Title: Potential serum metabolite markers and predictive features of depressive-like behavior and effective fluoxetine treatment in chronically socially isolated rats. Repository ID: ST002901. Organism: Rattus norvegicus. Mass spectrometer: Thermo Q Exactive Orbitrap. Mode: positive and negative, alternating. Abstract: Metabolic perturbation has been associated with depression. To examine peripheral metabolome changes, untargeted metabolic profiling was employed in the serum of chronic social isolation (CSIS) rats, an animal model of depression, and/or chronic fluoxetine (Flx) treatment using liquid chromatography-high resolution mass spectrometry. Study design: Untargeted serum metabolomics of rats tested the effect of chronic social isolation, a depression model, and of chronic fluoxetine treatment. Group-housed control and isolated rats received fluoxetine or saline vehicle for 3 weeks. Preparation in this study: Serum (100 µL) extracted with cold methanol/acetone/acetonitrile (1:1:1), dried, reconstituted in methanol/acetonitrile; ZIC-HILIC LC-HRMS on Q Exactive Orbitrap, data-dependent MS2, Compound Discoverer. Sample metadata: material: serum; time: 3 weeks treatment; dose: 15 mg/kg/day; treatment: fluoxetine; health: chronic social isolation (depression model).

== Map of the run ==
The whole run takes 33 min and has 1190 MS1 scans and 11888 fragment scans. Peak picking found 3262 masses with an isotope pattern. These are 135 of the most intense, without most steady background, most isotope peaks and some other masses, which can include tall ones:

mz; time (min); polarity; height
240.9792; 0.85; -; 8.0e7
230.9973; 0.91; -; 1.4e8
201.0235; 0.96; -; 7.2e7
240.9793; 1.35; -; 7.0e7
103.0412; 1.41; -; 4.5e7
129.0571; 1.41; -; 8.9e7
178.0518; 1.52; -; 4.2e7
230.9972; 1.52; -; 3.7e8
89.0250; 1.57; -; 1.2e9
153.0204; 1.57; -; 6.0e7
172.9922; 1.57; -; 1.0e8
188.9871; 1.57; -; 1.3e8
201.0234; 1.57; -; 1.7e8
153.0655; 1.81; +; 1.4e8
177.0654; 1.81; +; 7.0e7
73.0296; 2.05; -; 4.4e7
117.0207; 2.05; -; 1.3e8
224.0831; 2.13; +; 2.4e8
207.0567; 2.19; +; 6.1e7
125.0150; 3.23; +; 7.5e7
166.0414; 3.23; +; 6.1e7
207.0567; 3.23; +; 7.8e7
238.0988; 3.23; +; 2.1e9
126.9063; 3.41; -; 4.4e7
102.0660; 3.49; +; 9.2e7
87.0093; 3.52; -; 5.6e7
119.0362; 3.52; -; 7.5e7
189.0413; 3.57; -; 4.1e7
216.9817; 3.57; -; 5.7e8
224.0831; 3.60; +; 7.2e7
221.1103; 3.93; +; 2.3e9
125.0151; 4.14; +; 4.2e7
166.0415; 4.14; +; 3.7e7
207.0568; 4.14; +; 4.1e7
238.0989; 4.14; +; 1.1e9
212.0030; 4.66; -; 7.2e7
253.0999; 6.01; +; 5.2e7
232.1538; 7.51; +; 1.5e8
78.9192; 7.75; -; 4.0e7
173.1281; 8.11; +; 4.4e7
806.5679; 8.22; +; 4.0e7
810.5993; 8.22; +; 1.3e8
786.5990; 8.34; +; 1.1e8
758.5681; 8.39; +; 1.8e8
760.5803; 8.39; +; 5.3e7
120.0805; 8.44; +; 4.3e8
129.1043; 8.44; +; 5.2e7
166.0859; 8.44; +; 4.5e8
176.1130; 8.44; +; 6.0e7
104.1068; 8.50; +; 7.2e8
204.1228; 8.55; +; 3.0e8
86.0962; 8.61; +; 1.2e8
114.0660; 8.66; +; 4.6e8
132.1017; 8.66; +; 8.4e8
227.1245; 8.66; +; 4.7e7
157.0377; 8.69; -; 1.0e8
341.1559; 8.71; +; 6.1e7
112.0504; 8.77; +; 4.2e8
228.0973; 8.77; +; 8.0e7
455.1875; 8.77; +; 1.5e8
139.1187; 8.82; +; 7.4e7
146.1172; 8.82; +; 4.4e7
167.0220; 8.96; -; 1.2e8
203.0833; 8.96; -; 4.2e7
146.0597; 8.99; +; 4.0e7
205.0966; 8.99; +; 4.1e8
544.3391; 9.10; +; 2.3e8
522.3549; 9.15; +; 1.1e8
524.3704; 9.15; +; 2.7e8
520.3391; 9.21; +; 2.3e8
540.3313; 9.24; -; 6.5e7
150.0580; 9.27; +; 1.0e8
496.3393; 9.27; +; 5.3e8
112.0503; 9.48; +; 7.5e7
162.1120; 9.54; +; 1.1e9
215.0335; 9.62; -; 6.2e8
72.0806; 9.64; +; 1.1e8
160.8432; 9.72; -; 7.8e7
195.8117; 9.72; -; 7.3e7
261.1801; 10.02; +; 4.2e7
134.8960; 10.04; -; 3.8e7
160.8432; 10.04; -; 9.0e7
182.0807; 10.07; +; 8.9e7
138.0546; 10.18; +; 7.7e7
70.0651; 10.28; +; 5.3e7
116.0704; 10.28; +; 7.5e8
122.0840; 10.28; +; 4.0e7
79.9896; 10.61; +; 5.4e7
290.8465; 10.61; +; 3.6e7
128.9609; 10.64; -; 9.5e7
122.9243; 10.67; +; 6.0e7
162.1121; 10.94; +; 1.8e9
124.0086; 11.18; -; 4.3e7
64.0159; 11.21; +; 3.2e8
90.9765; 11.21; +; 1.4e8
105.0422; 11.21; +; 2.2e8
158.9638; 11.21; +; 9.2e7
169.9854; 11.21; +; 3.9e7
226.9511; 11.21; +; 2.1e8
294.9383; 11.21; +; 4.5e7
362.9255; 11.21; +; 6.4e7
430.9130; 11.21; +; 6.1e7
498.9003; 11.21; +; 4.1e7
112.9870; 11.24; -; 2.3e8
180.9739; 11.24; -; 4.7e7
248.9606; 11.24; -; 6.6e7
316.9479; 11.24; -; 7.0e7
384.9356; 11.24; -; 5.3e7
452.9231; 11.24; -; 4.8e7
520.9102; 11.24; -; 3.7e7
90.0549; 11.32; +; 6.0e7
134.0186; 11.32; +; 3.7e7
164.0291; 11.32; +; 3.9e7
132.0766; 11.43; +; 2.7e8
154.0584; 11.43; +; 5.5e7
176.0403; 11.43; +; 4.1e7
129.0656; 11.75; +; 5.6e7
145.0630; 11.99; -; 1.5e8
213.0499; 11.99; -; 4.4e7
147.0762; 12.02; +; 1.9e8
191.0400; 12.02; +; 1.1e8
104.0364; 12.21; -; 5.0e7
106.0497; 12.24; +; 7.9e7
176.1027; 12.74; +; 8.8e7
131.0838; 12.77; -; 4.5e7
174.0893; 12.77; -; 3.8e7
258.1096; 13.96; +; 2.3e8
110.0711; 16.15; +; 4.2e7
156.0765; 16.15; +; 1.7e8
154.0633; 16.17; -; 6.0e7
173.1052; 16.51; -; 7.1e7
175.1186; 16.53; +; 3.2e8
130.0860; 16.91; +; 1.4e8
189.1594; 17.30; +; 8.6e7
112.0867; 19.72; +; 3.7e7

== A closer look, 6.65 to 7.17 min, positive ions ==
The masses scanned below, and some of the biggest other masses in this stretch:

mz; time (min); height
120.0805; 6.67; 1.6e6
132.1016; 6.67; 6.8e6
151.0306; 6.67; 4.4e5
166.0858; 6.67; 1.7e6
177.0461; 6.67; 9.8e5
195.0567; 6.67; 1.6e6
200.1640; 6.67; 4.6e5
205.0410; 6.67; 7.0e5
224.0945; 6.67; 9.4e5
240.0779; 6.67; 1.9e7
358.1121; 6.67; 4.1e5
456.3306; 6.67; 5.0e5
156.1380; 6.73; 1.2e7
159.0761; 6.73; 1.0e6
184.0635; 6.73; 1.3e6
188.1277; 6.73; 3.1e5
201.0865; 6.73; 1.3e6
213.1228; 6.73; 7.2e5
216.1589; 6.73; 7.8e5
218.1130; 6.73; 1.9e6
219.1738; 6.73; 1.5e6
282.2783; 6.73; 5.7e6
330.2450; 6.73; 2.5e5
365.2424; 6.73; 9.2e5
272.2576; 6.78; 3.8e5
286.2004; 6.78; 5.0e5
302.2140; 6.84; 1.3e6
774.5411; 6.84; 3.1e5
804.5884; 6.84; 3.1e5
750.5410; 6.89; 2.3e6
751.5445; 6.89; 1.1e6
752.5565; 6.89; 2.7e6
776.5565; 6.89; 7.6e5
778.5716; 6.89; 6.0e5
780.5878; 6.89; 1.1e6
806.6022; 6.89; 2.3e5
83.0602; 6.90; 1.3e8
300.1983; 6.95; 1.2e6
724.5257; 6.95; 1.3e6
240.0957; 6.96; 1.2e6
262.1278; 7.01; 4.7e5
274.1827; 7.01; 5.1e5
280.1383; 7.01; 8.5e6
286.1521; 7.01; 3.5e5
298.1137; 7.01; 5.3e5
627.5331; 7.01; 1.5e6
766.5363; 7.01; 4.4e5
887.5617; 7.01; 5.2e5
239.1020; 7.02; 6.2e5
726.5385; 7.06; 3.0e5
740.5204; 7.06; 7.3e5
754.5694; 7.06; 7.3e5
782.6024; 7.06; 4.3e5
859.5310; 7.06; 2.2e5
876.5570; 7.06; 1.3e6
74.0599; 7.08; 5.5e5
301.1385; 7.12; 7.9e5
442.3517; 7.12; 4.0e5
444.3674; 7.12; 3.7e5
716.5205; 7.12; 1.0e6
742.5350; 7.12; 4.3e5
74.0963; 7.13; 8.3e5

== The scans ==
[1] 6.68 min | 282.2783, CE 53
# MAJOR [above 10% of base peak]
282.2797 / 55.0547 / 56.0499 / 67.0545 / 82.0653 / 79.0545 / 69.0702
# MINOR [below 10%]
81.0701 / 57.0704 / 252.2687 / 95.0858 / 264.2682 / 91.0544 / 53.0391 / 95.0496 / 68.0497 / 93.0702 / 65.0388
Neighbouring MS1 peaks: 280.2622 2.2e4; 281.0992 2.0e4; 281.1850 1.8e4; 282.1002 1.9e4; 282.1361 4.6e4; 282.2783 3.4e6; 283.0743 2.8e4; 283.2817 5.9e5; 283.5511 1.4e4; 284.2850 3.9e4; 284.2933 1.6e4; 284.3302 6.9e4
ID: Composition C18H36NO+; not identified further. Confidence 1.00.
Assigned peaks: 282.2797 C18H36NO+ precursor; 252.2687 C17H34N+ (loss of CH2O); 95.0858 C7H11+ (loss of C11H25NO); 95.0496 C6H7O+; 93.0702 C7H9+; 91.0544 C7H7+; 82.0653 C5H8N+; 81.0701 C6H9+; 79.0545 C6H7+; 69.0702 C5H9+; 68.0497 C4H6N+; 67.0545 C5H7+; 65.0388 C5H5+; 57.0704 C4H9+; 56.0499 C3H6N+; 55.0547 C4H7+; 53.0391 C4H5+

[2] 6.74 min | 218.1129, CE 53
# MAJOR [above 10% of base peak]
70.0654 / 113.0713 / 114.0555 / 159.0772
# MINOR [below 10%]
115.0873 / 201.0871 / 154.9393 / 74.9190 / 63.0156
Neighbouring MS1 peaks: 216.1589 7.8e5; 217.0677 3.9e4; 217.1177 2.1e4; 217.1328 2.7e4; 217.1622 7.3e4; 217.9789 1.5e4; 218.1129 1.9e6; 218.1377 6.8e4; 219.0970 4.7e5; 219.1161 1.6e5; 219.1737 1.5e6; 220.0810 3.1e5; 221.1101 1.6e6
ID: Putatively Acetylcitrulline (C8H15N3O4, [M+H]+): CC(O)=NC(CCCNC(=N)O)C(=O)O. Belongs to Organic acids and derivatives / Carboxylic acids and derivatives.
Assigned peaks: 201.0871 C8H13N2O4+ (loss of NH3); 159.0772 C6H11N2O3+ (loss of C2H5NO); 115.0873 C5H11N2O+ (loss of C3H5NO3); 114.0555 C5H8NO2+ (loss of C3H8N2O2); 113.0713 C5H9N2O+ (loss of C3H7NO3); 70.0654 C4H8N+ (loss of C4H8N2O4)

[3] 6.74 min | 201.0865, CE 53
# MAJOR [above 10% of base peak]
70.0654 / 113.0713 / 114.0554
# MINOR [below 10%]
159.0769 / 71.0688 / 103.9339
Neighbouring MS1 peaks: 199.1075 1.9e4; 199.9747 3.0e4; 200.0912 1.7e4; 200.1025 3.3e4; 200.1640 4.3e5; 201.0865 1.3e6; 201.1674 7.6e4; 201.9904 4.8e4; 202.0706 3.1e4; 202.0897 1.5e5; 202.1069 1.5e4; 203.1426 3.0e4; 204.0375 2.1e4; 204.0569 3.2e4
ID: Elutes with scan 2, and together they fit one molecule, C8H15N3O4, as [M+H]+ there and [M+H-NH3]+ here. So this ion is probably C8H13N2O4+.
Assigned peaks: 159.0769 C6H11N2O3+ (loss of C2H2O); 114.0554 C5H8NO2+ (loss of C3H5NO2); 113.0713 C5H9N2O+ (loss of C3H4O3); 70.0654 C4H8N+ (loss of C4H5NO4)

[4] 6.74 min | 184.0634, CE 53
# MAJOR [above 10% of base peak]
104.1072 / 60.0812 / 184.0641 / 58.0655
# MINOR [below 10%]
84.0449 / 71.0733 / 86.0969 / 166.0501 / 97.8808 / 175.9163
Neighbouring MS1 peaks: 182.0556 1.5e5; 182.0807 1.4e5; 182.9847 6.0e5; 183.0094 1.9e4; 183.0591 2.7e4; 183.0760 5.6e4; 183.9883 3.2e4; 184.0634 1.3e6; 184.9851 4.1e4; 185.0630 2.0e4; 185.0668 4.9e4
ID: Composition C5H14NO4S+; not identified further. Confidence 1.00. Class: Organic sulfuric acids and derivatives.
Assigned peaks: 184.0641 C5H14NO4S+ precursor; 104.1072 C5H14NO+ (loss of SO3); 86.0969 C5H12N+ (loss of H2O4S); 84.0449 C4H6NO+; 60.0812 C3H10N+ (loss of C2H4O4S); 58.0655 C3H8N+ (loss of C2H6O4S)

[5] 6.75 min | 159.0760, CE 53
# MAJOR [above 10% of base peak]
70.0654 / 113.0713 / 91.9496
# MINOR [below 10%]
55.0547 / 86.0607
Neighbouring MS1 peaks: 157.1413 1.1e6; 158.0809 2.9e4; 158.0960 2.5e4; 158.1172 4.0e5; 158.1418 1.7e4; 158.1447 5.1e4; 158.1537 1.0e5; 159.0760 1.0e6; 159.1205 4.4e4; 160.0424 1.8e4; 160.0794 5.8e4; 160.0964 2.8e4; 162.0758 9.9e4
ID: Composition C6H11N2O3+; not identified further. May be an in-source fragment. Confidence 0.98.
Assigned peaks: 113.0713 C5H9N2O+ (loss of CH2O2); 86.0607 C4H8NO+ (loss of C2H3NO2); 70.0654 C4H8N+ (loss of C2H3NO3); 55.0547 C4H7+ (loss of C2H4N2O3)

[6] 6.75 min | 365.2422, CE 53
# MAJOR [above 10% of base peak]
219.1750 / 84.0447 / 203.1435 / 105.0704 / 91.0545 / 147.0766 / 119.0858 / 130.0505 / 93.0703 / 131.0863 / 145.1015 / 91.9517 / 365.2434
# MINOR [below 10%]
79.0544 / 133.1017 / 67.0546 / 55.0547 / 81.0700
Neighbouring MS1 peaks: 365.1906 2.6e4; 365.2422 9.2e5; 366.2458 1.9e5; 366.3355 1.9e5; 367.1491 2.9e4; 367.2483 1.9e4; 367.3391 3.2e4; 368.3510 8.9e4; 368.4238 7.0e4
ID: Ion C20H33N2O4+, likely [M+H]+ of C20H32N2O4; structure open. Confidence 0.97. Class: Carboxylic acids and derivatives.
Chance of each structure for C20H32N2O4 [M+H]+: CC(C)(C)c1cc(CNC(CCC(N)=O)C(=O)O)cc(C(C)(C)C)c1O (in silico) (9%); CC(C)(C)c1cc(CNC(=O)CCC(N)C(=O)O)cc(C(C)(C)C)c1O (in silico) (5%); none of these (86%)
Assigned peaks: 365.2434 C20H33N2O4+ precursor; 219.1750 C15H23O+ (loss of C5H10N2O3); 203.1435 C14H19O+ (loss of C6H14N2O3); 147.0766 C5H11N2O3+; 145.1015 C11H13+; 133.1017 C10H13+; 131.0863 C10H11+; 130.0505 C5H8NO3+; 119.0858 C9H11+; 105.0704 C8H9+; 93.0703 C7H9+; 91.0545 C7H7+; 84.0447 C4H6NO+; 81.0700 C6H9+; 79.0544 C6H7+; 67.0546 C5H7+; 55.0547 C4H7+

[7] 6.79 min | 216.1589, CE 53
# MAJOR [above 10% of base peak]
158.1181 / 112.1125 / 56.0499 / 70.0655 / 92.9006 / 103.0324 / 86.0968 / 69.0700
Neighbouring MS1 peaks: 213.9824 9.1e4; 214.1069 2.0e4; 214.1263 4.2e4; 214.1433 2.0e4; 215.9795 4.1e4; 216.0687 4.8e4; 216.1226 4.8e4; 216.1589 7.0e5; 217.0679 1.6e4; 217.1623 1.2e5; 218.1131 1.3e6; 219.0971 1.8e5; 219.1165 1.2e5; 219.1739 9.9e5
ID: Ion C11H22NO3+, likely [M+H]+ of C11H21NO3; structure open. Confidence 0.99. Class: Carboxylic acids and derivatives.
Assigned peaks: 158.1181 C8H16NO2+ (loss of C3H6O); 112.1125 C7H14N+ (loss of C4H8O3); 86.0968 C5H12N+ (loss of C6H10O3); 70.0655 C4H8N+ (loss of C7H14O3); 69.0700 C5H9+ (loss of C6H13NO3); 56.0499 C3H6N+ (loss of C8H16O3)

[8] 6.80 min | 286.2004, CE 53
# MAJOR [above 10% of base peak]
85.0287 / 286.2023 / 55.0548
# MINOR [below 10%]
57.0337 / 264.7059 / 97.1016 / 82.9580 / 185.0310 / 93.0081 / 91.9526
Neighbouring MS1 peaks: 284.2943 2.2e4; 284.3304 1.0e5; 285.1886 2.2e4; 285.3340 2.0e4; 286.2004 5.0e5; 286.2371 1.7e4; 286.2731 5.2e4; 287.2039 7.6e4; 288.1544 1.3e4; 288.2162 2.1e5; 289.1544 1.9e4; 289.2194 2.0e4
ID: Composition C15H28NO4+; not identified further. Confidence 1.00. Class: Fatty Acyls.
Assigned peaks: 286.2023 C15H28NO4+ precursor; 97.1016 C7H13+ (loss of C8H15NO4); 85.0287 C4H5O2+; 57.0337 C3H5O+; 55.0548 C4H7+

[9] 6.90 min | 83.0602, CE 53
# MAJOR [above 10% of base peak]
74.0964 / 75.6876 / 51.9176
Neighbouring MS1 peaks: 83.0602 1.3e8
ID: Composition C4H7N2+; not identified further. A better scan would help confirm this. Some main peaks are unassigned, so the spectrum may be mixed.

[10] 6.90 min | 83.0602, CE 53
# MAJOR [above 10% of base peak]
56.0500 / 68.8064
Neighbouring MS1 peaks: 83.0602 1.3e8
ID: Ion C4H7N2+, likely [M+H]+ of C4H6N2; structure open. A better scan would help confirm this. Confidence 0.90.
Chance of each structure for C4H6N2 [M+H]+: Fomepizole, Cc1cn[nH]c1 (34%); 4-methylimidazole, Cc1cnc[nH]1 (6%); none of these (60%)
Assigned peaks: 56.0500 C3H6N+ (loss of HCN)

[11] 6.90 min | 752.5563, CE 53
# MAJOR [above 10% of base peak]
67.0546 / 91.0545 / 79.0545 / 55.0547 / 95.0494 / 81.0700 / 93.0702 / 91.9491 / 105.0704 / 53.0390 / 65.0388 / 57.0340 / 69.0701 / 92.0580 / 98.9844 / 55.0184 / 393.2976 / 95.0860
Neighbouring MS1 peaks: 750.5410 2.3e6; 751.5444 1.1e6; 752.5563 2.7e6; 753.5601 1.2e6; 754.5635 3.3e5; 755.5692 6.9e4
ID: Composition C43H79NO7P+; not identified further. Confidence 0.95. Class: Glycerophospholipids. A better scan would help confirm this.
Assigned peaks: 105.0704 C8H9+; 98.9844 H4O4P+; 95.0860 C7H11+; 95.0494 C6H7O+; 93.0702 C7H9+; 91.0545 C7H7+; 81.0700 C6H9+; 79.0545 C6H7+; 69.0701 C5H9+; 67.0546 C5H7+; 65.0388 C5H5+; 57.0340 C3H5O+; 55.0547 C4H7+; 55.0184 C3H3O+; 53.0390 C4H5+

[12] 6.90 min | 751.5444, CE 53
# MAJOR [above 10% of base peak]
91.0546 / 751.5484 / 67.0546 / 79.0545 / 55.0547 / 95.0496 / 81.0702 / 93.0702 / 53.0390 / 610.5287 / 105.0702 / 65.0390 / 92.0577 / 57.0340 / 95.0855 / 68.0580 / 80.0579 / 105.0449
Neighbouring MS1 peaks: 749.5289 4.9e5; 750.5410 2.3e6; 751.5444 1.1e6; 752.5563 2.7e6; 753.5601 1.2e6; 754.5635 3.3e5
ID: Losses from the precursor: C2H8NO4P to 610.5287. Formula candidates: C42H75N2O9+, score 0.20. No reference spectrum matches.

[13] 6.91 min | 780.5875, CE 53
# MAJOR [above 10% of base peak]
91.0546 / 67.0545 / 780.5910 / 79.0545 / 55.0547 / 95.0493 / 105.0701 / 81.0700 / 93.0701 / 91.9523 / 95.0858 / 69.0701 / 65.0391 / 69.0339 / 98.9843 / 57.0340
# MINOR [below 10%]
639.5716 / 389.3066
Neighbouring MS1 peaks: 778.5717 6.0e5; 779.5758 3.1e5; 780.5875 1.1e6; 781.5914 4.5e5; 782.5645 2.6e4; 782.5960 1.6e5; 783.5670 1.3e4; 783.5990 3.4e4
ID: Best ion formula, uncertain: C45H83NO7P+. Confidence 0.59.
Assigned peaks: 780.5910 C45H83NO7P+ precursor; 639.5716 C43H75O3+ (loss of C2H8NO4P); 389.3066 C25H41O3+; 105.0701 C8H9+; 98.9843 H4O4P+; 95.0858 C7H11+; 95.0493 C6H7O+; 93.0701 C7H9+; 91.0546 C7H7+; 81.0700 C6H9+; 79.0545 C6H7+; 69.0701 C5H9+; 69.0339 C4H5O+; 67.0545 C5H7+; 65.0391 C5H5+; 57.0340 C3H5O+; 55.0547 C4H7+

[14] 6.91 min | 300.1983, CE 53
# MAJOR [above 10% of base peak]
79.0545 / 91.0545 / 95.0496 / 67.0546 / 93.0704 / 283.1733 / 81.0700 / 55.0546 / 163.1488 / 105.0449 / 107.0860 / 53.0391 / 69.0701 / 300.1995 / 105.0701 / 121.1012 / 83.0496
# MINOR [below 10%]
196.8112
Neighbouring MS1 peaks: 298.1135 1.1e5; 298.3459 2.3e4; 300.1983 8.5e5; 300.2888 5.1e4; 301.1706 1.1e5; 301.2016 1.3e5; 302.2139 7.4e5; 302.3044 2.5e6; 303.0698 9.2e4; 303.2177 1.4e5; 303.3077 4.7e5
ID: Composition C16H30NO2S+; not identified further. Confidence 0.98.
Assigned peaks: 300.1995 C16H30NO2S+ precursor; 283.1733 C16H27O2S+ (loss of NH3); 163.1488 C12H19+ (loss of C4H11NO2S); 121.1012 C9H13+ (loss of C7H17NO2S); 107.0860 C8H11+ (loss of C8H19NO2S); 105.0701 C8H9+; 95.0496 C6H7O+; 93.0704 C7H9+; 91.0545 C7H7+; 83.0496 C5H7O+; 81.0700 C6H9+; 79.0545 C6H7+; 69.0701 C5H9+; 67.0546 C5H7+; 55.0546 C4H7+; 53.0391 C4H5+

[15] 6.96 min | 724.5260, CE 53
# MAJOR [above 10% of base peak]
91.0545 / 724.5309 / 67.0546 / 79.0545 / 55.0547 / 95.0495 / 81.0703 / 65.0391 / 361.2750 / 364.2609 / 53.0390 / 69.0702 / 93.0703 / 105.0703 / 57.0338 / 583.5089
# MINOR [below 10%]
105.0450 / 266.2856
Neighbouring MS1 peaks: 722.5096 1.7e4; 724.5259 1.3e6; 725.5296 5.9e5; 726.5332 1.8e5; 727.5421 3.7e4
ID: Composition C41H75NO7P+; not identified further. Confidence 0.96. Class: Glycerophospholipids.
Assigned peaks: 724.5309 C41H75NO7P+ precursor; 583.5089 C39H67O3+ (loss of C2H8NO4P); 364.2609 C22H36O4+•; 361.2750 C23H37O3+; 266.2856 C18H36N+; 105.0703 C8H9+; 95.0495 C6H7O+; 93.0703 C7H9+; 91.0545 C7H7+; 81.0703 C6H9+; 79.0545 C6H7+; 69.0702 C5H9+; 67.0546 C5H7+; 65.0391 C5H5+; 57.0338 C3H5O+; 55.0547 C4H7+; 53.0390 C4H5+

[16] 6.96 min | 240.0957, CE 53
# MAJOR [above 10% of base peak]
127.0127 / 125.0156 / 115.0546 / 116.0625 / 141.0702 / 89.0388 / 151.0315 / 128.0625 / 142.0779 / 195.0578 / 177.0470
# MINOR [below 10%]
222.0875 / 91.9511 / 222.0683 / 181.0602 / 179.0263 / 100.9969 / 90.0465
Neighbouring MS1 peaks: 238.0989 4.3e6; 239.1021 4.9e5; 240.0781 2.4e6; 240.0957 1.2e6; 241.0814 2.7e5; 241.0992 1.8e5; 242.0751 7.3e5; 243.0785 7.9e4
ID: Composition C13H17ClNO+; not identified further. Confidence 0.97. Class: Benzene and substituted derivatives. The selected precursor is its M+2 isotope peak. The spectrum may be mixed.

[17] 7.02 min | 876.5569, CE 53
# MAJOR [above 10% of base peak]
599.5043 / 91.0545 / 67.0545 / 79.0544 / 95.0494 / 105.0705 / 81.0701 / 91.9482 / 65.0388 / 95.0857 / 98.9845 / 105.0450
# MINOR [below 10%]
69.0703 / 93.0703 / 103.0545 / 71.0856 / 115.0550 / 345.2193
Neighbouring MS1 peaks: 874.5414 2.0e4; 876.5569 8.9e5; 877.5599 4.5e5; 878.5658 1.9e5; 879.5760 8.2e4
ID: PI 36:4, C45H79O13P, [M+NH4]+; phosphatidylinositol by its class-specific fragments. Sum composition; the individual chains are not resolved.
Assigned peaks: 599.5043 C39H67O4+; 345.2193 C18H34O4P+; 115.0550 C9H7+; 105.0705 C8H9+; 103.0545 C8H7+; 98.9845 H4O4P+; 95.0857 C7H11+; 95.0494 C6H7O+; 93.0703 C7H9+; 91.0545 C7H7+; 81.0701 C6H9+; 79.0544 C6H7+; 71.0856 C5H11+; 69.0703 C5H9+; 67.0545 C5H7+; 65.0388 C5H5+

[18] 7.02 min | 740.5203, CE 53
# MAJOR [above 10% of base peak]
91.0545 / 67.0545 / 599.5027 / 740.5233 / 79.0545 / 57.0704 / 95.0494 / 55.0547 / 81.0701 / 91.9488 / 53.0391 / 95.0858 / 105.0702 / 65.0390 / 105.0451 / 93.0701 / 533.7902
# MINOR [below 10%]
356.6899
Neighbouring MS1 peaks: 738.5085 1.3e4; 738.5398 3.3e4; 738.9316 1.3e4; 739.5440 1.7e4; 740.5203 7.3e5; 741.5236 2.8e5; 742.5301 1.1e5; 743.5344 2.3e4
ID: PE 36:4, C41H74NO8P, [M+H]+; phosphatidylethanolamine by its class-specific fragments.
Assigned peaks: 740.5233 C41H75NO8P+ precursor; 105.0702 C8H9+; 95.0858 C7H11+; 95.0494 C6H7O+; 93.0701 C7H9+; 91.0545 C7H7+; 81.0701 C6H9+; 79.0545 C6H7+; 67.0545 C5H7+; 65.0390 C5H5+; 57.0704 C4H9+; 55.0547 C4H7+; 53.0391 C4H5+

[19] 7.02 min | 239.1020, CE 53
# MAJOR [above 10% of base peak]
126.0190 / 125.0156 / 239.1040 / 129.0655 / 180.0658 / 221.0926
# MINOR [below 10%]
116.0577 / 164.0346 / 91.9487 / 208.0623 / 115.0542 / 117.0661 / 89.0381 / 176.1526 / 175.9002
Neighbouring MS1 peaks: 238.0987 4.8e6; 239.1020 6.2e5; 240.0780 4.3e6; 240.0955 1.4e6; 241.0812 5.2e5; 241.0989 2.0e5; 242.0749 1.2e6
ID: Composition C13H17ClNO+; not identified further. The selected precursor is its M+1 isotope peak.

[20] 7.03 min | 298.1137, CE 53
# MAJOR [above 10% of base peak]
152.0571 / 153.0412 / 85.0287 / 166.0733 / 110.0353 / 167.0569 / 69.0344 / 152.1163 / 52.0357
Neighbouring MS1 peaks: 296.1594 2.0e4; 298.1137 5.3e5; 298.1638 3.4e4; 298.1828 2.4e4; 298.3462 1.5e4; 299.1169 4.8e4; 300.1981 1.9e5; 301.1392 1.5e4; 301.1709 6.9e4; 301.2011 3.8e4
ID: Composition C11H16N5O5+; not identified further. Confidence 1.00.
Assigned peaks: 167.0569 C6H7N4O2+ (loss of C5H9NO3); 166.0733 C6H8N5O+ (loss of C5H8O4); 153.0412 C5H5N4O2+ (loss of C6H11NO3); 152.0571 C5H6N5O+ (loss of C6H10O4); 110.0353 C4H4N3O+ (loss of C7H12N2O4); 85.0287 C4H5O2+; 69.0344 C4H5O+

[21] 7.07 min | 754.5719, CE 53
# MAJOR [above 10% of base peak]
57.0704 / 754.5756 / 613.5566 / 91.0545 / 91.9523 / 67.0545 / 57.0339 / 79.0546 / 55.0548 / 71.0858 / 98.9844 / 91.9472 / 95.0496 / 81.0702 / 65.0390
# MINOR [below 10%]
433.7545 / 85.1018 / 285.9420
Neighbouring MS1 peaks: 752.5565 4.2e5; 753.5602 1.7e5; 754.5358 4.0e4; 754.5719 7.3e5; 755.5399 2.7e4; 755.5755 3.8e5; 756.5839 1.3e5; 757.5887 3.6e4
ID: Losses from the precursor: C2H8NO4P to 613.5566. Formula candidates: C43H81NO7P+, score 0.83. The first would be C43H80NO7P as [M+H]+. If C43H81NO7P+: peaks explained: 613.5566 C41H73O3+, 98.9844 H4O4P+, 95.0496 C6H7O+, 91.0545 C7H7+, 85.1018 C6H13+, 81.0702 C6H9+, 79.0546 C6H7+, 71.0858 C5H11+, 67.0545 C5H7+, 65.0390 C5H5+, 57.0704 C4H9+, 57.0339 C3H5O+, 55.0548 C4H7+. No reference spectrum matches.

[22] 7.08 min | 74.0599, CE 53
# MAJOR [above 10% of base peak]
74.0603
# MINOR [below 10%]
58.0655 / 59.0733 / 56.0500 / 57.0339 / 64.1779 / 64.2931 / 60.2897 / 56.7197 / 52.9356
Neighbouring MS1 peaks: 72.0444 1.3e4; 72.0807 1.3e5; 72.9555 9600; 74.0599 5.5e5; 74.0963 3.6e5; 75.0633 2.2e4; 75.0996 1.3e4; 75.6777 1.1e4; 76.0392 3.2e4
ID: Ion C3H8NO+, likely [M+H]+ of C3H7NO; structure open.

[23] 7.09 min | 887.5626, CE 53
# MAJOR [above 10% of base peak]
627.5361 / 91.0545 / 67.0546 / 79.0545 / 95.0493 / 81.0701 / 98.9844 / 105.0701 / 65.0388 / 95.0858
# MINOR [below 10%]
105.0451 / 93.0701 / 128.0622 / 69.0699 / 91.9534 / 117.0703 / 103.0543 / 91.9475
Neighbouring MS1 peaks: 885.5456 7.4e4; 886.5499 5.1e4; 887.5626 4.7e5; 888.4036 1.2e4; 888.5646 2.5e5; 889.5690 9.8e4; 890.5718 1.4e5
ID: A weak lead: PI 38:4, C47H83O13P, [M+H]+. Confidence 0.54.
Assigned peaks: 627.5361 C41H71O4+; 117.0703 C9H9+; 105.0701 C8H9+; 103.0543 C8H7+; 98.9844 H4O4P+; 95.0858 C7H11+; 95.0493 C6H7O+; 93.0701 C7H9+; 91.0545 C7H7+; 81.0701 C6H9+; 79.0545 C6H7+; 69.0699 C5H9+; 67.0546 C5H7+; 65.0388 C5H5+

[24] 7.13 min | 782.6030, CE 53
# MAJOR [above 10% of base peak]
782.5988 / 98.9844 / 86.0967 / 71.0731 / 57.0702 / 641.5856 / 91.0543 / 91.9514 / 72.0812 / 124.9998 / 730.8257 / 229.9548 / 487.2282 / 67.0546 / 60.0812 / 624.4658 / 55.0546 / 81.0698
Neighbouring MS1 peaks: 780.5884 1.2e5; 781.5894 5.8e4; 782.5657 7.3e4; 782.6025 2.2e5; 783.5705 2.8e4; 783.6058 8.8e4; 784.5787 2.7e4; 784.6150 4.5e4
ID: Losses from the precursor: C2H8NO4P to 641.5856. Formula: undetermined. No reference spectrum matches.

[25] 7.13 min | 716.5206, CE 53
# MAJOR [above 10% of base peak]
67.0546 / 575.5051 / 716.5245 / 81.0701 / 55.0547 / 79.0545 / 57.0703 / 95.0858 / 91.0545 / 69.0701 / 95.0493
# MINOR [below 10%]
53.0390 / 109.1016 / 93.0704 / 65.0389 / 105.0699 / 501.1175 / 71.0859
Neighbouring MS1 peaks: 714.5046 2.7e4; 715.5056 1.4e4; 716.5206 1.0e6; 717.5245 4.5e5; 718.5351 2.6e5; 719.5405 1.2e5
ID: [M+H]+ of PE 34:2, C39H74NO8P (rule-based lipid annotation). Only the total of carbons and double bonds is known.
Assigned peaks: 716.5245 C39H75NO8P+ precursor; 575.5051 C37H67O4+ (loss of C2H8NO4P); 109.1016 C8H13+; 105.0699 C8H9+; 95.0858 C7H11+; 95.0493 C6H7O+; 93.0704 C7H9+; 91.0545 C7H7+; 81.0701 C6H9+; 79.0545 C6H7+; 71.0859 C5H11+; 69.0701 C5H9+; 67.0546 C5H7+; 65.0389 C5H5+; 57.0703 C4H9+; 55.0547 C4H7+; 53.0390 C4H5+

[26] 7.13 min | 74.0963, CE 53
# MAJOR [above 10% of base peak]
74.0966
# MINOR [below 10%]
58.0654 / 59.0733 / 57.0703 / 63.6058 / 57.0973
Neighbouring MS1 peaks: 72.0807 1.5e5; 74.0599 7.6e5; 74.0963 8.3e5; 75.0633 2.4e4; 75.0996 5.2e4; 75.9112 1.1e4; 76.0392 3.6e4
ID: Composition C4H12N+; not identified further. Confidence 1.00. Class: Organonitrogen compounds.
Assigned peaks: 74.0966 C4H12N+ precursor; 58.0654 C3H8N+ (loss of CH4); 57.0703 C4H9+ (loss of NH3)

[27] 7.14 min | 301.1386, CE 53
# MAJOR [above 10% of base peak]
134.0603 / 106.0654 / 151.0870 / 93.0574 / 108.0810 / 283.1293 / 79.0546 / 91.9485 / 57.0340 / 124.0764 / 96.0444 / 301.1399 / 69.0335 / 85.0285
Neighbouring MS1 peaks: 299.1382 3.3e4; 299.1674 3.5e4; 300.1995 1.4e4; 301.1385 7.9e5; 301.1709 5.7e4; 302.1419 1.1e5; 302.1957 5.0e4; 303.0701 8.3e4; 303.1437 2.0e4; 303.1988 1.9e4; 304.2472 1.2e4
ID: Ion C13H21N2O6+, likely [M+H]+ of C13H20N2O6; structure open. Confidence 0.71.
Assigned peaks: 301.1399 C13H21N2O6+ precursor; 283.1293 C13H19N2O5+ (loss of H2O); 151.0870 C8H11N2O+ (loss of C5H10O5); 134.0603 C8H8NO+ (loss of C5H13NO5); 124.0764 C7H10NO+ (loss of C6H11NO5); 108.0810 C7H10N+ (loss of C6H11NO6); 106.0654 C7H8N+ (loss of C6H13NO6); 96.0444 C5H6NO+; 93.0574 C6H7N+•; 85.0285 C4H5O2+; 79.0546 C6H7+; 69.0335 C4H5O+; 57.0340 C3H5O+

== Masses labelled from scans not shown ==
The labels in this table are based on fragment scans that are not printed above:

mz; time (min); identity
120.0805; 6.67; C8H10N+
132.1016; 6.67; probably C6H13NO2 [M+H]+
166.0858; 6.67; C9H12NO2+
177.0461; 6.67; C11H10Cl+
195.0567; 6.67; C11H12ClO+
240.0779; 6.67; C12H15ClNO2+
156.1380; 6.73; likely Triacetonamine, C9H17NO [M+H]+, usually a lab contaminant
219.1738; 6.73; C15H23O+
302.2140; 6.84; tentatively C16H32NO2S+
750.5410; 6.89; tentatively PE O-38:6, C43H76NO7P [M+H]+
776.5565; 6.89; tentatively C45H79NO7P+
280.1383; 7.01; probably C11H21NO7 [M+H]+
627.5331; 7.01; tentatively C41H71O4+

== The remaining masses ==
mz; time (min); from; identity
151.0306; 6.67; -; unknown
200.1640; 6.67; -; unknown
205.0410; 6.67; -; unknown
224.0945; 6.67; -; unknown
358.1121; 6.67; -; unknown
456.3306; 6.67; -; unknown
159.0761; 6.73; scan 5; C6H11N2O3+
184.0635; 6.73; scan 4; C5H14NO4S+
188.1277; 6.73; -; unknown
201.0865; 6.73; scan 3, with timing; probably [M+H-NH3]+ of the molecule that gives 218.1130 (putatively Acetylcitrulline)
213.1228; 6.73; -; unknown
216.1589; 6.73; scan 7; probably C11H21NO3 [M+H]+
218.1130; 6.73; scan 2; putatively Acetylcitrulline, C8H15N3O4 [M+H]+
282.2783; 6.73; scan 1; C18H36NO+
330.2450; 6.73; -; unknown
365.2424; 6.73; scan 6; probably C20H32N2O4 [M+H]+
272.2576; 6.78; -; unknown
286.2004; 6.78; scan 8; C15H28NO4+
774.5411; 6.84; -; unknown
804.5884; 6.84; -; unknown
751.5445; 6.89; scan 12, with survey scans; probably an isotope peak of 750.5410
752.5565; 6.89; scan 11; probably C43H79NO7P+
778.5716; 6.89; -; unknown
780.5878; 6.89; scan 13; tentatively C45H83NO7P+
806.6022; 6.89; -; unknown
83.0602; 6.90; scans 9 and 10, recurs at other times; probably C4H6N2 [M+H]+ (perhaps background, or a peak's tail)
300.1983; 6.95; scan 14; C16H30NO2S+
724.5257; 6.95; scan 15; C41H75NO7P+
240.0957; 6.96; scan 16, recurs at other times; perhaps an isotope peak of C13H17ClNO+ (perhaps background, or a peak's tail)
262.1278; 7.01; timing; probably [M+H-H2O]+ of the molecule that gives 280.1383 (C11H21NO7)
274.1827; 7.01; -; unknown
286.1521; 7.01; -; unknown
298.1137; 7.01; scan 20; C11H16N5O5+
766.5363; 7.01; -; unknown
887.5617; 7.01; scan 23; tentatively PI 38:4, C47H83O13P [M+H]+
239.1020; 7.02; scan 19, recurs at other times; perhaps an isotope peak of C13H17ClNO+ (perhaps background, or a peak's tail)
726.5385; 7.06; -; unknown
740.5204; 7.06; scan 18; PE 36:4, C41H74NO8P [M+H]+
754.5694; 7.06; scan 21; unknown
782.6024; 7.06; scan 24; unknown
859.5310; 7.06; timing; probably [M+H]+ of the molecule that gives 876.5570 (PI 36:4)
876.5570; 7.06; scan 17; PI 36:4, C45H79O13P [M+NH4]+
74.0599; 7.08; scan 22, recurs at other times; probably C3H7NO [M+H]+ (perhaps background, or a peak's tail)
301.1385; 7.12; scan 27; probably C13H20N2O6 [M+H]+
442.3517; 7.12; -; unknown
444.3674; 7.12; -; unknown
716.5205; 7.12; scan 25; PE 34:2, C39H74NO8P [M+H]+
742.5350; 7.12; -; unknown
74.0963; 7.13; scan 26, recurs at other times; C4H12N+ (perhaps background, or a peak's tail)

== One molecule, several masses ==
- At 6.73 min, 2 masses probably come from one molecule, putatively Acetylcitrulline (C8H15N3O4): 218.1130 [M+H]+ and 201.0865 [M+H-NH3]+.
- At 7.01 min, 2 masses probably come from one molecule, C11H21NO7: 280.1383 [M+H]+ and 262.1278 [M+H-H2O]+.
- At 7.06 min, 2 masses probably come from one molecule, PI 36:4 (C45H79O13P): 876.5570 [M+NH4]+ and 859.5310 [M+H]+.